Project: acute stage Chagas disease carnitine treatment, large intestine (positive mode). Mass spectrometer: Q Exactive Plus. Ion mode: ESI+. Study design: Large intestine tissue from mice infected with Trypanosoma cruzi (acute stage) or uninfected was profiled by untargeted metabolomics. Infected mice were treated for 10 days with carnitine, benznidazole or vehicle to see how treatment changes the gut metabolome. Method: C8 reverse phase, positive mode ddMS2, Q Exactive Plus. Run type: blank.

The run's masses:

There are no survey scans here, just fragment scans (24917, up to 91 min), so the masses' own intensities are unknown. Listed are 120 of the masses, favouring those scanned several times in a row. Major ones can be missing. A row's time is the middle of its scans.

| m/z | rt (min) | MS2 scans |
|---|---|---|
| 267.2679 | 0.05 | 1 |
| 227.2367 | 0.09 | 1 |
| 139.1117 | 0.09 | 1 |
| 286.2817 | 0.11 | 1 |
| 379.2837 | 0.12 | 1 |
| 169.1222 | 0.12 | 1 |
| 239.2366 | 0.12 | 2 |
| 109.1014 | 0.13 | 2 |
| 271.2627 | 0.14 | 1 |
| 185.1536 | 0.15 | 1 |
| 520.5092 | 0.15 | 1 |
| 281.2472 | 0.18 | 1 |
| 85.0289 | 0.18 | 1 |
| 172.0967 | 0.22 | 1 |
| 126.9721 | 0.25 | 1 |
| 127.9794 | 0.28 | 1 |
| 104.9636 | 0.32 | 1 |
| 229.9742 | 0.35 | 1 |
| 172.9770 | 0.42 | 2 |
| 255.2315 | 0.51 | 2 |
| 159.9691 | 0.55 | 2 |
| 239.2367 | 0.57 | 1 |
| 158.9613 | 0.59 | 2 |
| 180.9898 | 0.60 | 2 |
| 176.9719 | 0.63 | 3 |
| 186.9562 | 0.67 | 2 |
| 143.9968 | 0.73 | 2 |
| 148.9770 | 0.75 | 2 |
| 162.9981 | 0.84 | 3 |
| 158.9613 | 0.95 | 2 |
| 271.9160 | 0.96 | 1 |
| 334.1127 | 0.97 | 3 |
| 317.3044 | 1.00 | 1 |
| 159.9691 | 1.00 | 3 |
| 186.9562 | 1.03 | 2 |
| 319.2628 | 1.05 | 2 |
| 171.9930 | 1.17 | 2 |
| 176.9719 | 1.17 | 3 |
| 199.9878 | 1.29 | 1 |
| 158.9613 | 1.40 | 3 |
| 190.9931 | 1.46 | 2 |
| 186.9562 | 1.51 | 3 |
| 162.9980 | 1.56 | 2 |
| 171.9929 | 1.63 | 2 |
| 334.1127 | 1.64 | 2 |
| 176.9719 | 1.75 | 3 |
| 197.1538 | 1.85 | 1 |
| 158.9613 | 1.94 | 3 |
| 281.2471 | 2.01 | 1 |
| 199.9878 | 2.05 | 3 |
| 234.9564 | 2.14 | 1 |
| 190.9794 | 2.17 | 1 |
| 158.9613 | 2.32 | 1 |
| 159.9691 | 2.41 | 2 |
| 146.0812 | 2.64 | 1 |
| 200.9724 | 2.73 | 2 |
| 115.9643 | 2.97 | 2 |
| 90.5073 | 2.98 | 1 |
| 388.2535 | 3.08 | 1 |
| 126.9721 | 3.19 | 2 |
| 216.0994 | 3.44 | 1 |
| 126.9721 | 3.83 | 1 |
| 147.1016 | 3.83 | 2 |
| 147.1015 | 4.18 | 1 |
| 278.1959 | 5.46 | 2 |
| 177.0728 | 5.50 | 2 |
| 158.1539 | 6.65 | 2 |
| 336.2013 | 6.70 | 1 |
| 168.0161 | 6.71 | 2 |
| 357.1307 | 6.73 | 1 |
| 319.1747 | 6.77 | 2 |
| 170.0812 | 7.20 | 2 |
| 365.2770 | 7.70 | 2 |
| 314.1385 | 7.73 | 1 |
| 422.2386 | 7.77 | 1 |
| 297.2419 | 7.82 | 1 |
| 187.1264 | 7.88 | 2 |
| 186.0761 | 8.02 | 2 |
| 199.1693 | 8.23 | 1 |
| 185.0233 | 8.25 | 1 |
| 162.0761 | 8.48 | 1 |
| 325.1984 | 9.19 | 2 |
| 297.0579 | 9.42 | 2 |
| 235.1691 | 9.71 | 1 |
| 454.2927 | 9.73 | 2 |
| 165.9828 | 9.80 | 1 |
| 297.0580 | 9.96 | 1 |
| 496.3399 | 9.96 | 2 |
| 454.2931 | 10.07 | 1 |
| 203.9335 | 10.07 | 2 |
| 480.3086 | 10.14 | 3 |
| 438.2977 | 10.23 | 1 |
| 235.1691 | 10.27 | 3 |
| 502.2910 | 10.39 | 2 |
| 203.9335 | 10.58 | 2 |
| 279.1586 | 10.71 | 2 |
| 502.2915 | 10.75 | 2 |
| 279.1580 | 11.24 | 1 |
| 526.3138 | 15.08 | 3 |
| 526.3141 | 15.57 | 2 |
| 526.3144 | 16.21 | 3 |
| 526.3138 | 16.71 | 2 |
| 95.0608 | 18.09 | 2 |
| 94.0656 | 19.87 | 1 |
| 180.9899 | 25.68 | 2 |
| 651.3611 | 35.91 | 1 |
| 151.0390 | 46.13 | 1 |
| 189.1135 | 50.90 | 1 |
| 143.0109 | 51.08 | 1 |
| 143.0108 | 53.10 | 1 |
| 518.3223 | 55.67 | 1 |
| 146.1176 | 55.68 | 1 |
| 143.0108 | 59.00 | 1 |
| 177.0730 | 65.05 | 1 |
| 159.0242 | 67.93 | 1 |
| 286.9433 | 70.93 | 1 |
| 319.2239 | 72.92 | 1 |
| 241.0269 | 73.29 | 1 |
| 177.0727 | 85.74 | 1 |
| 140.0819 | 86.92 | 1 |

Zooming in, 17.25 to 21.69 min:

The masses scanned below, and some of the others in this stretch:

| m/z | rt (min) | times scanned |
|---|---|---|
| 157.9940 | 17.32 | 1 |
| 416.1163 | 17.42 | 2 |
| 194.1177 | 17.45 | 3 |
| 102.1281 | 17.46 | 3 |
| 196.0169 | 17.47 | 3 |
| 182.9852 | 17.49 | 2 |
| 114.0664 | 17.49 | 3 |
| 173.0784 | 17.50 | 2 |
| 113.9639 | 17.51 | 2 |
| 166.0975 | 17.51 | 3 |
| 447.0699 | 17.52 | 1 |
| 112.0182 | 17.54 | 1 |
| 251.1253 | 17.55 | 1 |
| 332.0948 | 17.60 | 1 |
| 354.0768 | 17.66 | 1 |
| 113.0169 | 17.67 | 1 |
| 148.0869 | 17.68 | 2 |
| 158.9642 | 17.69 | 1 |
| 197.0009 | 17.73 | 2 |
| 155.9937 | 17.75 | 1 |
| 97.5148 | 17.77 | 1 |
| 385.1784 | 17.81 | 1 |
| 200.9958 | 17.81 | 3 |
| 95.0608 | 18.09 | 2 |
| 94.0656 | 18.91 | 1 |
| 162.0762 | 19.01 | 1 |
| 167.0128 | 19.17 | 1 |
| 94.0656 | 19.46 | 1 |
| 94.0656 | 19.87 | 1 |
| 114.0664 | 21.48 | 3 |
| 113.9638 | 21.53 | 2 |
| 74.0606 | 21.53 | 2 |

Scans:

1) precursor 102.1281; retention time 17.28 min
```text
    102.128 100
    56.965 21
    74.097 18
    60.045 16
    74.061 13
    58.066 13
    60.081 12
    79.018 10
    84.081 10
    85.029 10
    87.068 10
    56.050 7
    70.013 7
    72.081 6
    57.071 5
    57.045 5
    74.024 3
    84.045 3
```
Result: Best ion formula, uncertain: C6H16N+.

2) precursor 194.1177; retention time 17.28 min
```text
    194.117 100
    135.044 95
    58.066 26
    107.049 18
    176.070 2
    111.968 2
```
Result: Tentatively (4-carboxyphenyl)methyl-trimethylazanium, C[N+](C)(C)Cc1ccc(C(=O)O)cc1 (C11H16NO2, [M]+). (p = 0.58).
Fragment ions:
  m/z 58.066 C3H8N+ (C8H8O2 lost)
  m/z 107.049 C7H7O+ (C4H9NO lost)
  m/z 135.044 C8H7O2+ (C3H9N lost)
  m/z 194.117 precursor
Possible structures for C11H16NO2 [M]+ (probability):
  (4-carboxyphenyl)methyl-trimethylazanium, C[N+](C)(C)Cc1ccc(C(=O)O)cc1 0.58
  (3-carboxyphenyl)methyl-trimethylazanium, C[N+](C)(C)Cc1cccc(C(=O)O)c1 0.06
  none of these 0.36

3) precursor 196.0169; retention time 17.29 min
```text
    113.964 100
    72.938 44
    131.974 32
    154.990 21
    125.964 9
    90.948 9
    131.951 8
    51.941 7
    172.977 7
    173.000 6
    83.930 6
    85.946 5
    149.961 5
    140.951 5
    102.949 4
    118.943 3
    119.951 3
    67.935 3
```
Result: Reads as inorganic or metal-containing ion. (p = 0.80)

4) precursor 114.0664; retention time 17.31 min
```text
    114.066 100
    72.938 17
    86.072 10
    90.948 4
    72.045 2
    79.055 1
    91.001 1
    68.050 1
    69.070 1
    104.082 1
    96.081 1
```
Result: Best ion formula, uncertain: C4H8N3O+.

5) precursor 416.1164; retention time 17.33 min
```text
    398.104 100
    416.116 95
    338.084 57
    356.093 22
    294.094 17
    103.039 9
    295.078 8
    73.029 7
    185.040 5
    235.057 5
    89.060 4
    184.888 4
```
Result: Likely formula C15H23NO11 ([M+Na]+, ion C15H23NNaO11+).

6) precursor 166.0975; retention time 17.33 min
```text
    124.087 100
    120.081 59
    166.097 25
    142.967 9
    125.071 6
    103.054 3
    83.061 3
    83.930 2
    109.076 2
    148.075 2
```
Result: Likely formula C8H11N3O ([M+H]+, ion C8H12N3O+). (p = 0.86).
Fragment ions:
  m/z 124.087 C6H10N3+ (C2H2O lost)
  m/z 125.071 C6H9N2O+ (C2H3N lost)
  m/z 166.097 precursor

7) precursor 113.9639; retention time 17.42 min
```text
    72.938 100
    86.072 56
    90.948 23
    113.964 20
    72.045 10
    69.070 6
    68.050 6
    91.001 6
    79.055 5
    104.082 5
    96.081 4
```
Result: Probably not a sample metabolite as such: iron adduct ion, FeC2H4NO+. (p = 0.97)

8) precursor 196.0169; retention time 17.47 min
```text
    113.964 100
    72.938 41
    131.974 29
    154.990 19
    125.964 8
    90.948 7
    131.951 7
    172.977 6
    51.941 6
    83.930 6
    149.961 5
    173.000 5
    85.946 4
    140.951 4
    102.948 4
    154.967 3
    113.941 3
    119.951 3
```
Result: Reads as inorganic or metal-containing ion. (p = 0.80)

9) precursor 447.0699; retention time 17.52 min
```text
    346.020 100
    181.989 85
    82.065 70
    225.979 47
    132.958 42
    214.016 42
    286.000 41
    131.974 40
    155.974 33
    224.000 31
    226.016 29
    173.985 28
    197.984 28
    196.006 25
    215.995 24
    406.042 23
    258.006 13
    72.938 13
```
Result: Small ions: 82.065 C5H8N+. Formula: undetermined. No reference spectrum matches.

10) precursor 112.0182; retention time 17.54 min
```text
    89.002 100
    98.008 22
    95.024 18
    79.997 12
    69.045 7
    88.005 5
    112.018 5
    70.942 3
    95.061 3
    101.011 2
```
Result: Formula: undetermined. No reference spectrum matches.

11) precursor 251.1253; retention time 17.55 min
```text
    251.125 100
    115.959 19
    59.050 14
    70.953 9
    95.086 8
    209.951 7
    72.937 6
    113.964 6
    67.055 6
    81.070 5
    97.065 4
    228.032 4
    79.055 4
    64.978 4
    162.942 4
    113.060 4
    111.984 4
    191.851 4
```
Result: Best ion formula, uncertain: C12H20NaO4+. This spectrum alone may not be enough to confirm it.

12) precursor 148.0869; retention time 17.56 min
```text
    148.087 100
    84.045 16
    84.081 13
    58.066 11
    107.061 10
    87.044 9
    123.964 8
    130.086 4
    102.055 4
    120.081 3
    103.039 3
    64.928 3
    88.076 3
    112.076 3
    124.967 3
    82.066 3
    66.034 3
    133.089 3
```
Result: Best ion formula, uncertain: C8H10N3+. Possibly formed in the source.

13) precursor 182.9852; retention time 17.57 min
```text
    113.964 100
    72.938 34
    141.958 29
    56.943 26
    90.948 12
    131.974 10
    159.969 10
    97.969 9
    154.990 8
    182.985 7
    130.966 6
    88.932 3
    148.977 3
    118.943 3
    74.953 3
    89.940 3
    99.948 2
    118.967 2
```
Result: Reads as inorganic or metal-containing ion. (p = 0.80)

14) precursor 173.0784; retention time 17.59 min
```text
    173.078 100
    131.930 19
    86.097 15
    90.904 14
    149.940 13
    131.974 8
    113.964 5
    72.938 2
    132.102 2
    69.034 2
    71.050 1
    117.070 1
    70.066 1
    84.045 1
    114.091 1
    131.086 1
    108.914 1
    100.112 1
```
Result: Formula: undetermined. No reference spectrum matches.

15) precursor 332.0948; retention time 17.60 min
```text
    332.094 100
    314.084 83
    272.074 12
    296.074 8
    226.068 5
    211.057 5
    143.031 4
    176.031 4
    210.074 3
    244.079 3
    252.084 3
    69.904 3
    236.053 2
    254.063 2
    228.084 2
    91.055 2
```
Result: [M+Na]+ of C11H19NO9; a weak lead is CC(=O)NC1CC(O)(C(=O)O)OC(C(O)C(O)CO)C1O or something close to it. (p = 0.52). Class: Organooxygen compounds.
Fragment ions:
  m/z 143.031 C4H8NaO4+ (C7H11NO5 lost)
  m/z 211.057 C8H12NaO5+ (C3H7NO4 lost)
  m/z 226.068 C8H13NNaO5+ (C3H6O4 lost)
  m/z 272.074 C9H15NNaO7+ (C2H4O2 lost)
  m/z 314.084 C11H17NNaO8+ (H2O lost)
  m/z 332.094 precursor

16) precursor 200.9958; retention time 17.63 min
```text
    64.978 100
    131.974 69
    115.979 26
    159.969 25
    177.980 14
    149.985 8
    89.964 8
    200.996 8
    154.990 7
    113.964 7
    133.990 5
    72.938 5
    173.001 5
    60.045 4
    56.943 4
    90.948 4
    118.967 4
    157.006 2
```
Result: Reads as inorganic or metal-containing ion. (p = 0.80)

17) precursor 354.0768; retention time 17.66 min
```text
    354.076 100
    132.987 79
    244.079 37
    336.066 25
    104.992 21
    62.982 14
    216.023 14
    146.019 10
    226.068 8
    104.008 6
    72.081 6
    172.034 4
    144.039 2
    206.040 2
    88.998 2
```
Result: Losses from the precursor: H2O to 336.066. Small ions: 72.081 C4H10N+. Formula: undetermined. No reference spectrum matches.

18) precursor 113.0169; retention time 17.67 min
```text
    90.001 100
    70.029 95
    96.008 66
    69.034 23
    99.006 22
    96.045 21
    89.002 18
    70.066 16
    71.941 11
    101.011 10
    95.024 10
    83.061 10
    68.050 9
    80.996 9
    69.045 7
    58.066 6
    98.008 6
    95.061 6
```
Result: Formula: undetermined. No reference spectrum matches.

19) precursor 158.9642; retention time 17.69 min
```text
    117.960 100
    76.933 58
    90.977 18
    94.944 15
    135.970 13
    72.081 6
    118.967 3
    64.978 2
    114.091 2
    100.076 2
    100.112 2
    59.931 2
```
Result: Reads as salt cluster ion. (p = 0.80)

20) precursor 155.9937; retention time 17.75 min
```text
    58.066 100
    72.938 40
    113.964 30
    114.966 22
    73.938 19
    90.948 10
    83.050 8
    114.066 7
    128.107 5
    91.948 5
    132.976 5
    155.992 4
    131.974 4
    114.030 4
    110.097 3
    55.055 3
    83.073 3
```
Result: Formula: undetermined. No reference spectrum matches.

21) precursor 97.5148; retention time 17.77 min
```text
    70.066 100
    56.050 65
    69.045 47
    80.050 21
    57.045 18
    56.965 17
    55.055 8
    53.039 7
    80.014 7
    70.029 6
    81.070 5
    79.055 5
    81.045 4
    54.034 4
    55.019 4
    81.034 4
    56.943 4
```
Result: Formula: undetermined. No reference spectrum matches.

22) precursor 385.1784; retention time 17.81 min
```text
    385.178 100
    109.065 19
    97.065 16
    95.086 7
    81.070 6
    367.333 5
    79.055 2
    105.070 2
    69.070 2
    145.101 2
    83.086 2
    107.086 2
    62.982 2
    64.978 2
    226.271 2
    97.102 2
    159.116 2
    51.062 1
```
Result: Small ions: 159.116 C12H15+, 145.101 C11H13+, 109.065 C7H9O+, 107.086 C8H11+, 105.070 C8H9+, 97.102 C7H13+, 97.065 C6H9O+, 95.086 C7H11+, 81.070 C6H9+, 79.055 C6H7+, 69.070 C5H9+. Ranked ion formulas (unconfirmed): C18H29N2O5S+, score 0.20; C20H26N4O2P+, score 0.12. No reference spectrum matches.

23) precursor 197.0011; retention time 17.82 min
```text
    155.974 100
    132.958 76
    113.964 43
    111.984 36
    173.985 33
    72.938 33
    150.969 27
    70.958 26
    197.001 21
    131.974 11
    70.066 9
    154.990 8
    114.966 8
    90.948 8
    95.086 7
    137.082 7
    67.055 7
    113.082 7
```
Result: Reads as inorganic or metal-containing ion. (p = 0.80)

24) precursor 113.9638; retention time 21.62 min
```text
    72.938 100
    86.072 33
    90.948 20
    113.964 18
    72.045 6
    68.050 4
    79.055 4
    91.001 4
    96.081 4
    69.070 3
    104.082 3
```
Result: Probably not a sample metabolite as such: iron adduct ion, FeC2H4NO+. (p = 0.97)

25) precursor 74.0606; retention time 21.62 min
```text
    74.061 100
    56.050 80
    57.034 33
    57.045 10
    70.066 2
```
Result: Best ion formula, uncertain: C3H8NO+. (p = 0.89).
Fragment ions:
  m/z 56.050 C3H6N+ (H2O lost)
  m/z 57.034 C3H5O+ (NH3 lost)
  m/z 74.061 precursor
Possible structures for C3H7NO [M+H]+ (probability):
  2-aminoprop-2-en-1-ol, C=C(N)CO 0.15
  N-Methylacetamide, CNC(C)=O 0.11
  Propanamide, CCC(N)=O 0.09
  3-aminoprop-2-en-1-ol, NC=CCO 0.08
  Aminoacetone, CC(=O)CN 0.07
  none of these 0.50

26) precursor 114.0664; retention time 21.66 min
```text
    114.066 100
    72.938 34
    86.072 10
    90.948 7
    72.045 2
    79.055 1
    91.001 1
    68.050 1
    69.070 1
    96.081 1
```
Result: Best ion formula, uncertain: C4H8N3O+.

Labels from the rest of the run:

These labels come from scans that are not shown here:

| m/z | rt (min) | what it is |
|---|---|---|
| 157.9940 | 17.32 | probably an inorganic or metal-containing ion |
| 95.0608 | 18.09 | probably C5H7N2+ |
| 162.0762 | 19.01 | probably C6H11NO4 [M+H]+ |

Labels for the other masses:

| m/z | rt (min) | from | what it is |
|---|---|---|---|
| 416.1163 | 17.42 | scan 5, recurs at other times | probably C15H23NO11 [M+Na]+ (perhaps background, or a peak's tail) |
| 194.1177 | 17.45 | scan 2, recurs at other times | tentatively (4-carboxyphenyl)methyl-trimethylazanium, C11H16NO2 [M]+, usually a lab contaminant (perhaps background, or a peak's tail) |
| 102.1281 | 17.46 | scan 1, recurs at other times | tentatively C6H16N+ (perhaps background, or a peak's tail) |
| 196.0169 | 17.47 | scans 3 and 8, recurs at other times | probably an inorganic or metal-containing ion (perhaps background, or a peak's tail) |
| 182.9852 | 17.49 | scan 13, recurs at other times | probably an inorganic or metal-containing ion (perhaps background, or a peak's tail) |
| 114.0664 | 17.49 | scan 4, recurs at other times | tentatively C4H8N3O+ (perhaps background, or a peak's tail) |
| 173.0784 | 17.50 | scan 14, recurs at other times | unassigned (perhaps background, or a peak's tail) |
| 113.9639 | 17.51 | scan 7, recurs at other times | probably an iron adduct ion (perhaps background, or a peak's tail) |
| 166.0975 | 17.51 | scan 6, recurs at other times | probably C8H11N3O [M+H]+ (perhaps background, or a peak's tail) |
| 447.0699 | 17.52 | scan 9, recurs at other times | unassigned (perhaps background, or a peak's tail) |
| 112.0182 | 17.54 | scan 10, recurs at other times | unassigned (perhaps background, or a peak's tail) |
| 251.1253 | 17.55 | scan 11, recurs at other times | tentatively C12H20NaO4+ (perhaps background, or a peak's tail) |
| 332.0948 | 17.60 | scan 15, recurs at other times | tentatively CC(=O)NC1CC(O)(C(=O)O)OC(C(O)C(O)CO)C1O or an isomer, C11H19NO9 [M+Na]+ (perhaps background, or a peak's tail) |
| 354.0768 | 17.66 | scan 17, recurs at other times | unassigned (perhaps background, or a peak's tail) |
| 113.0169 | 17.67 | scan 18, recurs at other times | unassigned (perhaps background, or a peak's tail) |
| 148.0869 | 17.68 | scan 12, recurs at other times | tentatively C8H10N3+ (perhaps background, or a peak's tail) |
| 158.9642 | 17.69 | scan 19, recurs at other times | probably a salt cluster ion (perhaps background, or a peak's tail) |
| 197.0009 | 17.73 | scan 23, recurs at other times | probably an inorganic or metal-containing ion (perhaps background, or a peak's tail) |
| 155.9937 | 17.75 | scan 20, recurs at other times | unassigned (perhaps background, or a peak's tail) |
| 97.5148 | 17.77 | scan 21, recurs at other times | unassigned (perhaps background, or a peak's tail) |
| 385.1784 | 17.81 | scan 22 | unassigned |
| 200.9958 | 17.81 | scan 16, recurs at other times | probably an inorganic or metal-containing ion (perhaps background, or a peak's tail) |
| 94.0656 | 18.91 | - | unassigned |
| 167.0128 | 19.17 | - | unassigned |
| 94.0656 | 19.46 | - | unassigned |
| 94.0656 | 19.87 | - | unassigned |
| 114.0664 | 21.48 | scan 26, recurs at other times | tentatively C4H8N3O+ (perhaps background, or a peak's tail) |
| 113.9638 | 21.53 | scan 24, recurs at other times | probably an iron adduct ion (perhaps background, or a peak's tail) |
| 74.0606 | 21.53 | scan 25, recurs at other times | tentatively C3H8NO+ (perhaps background, or a peak's tail) |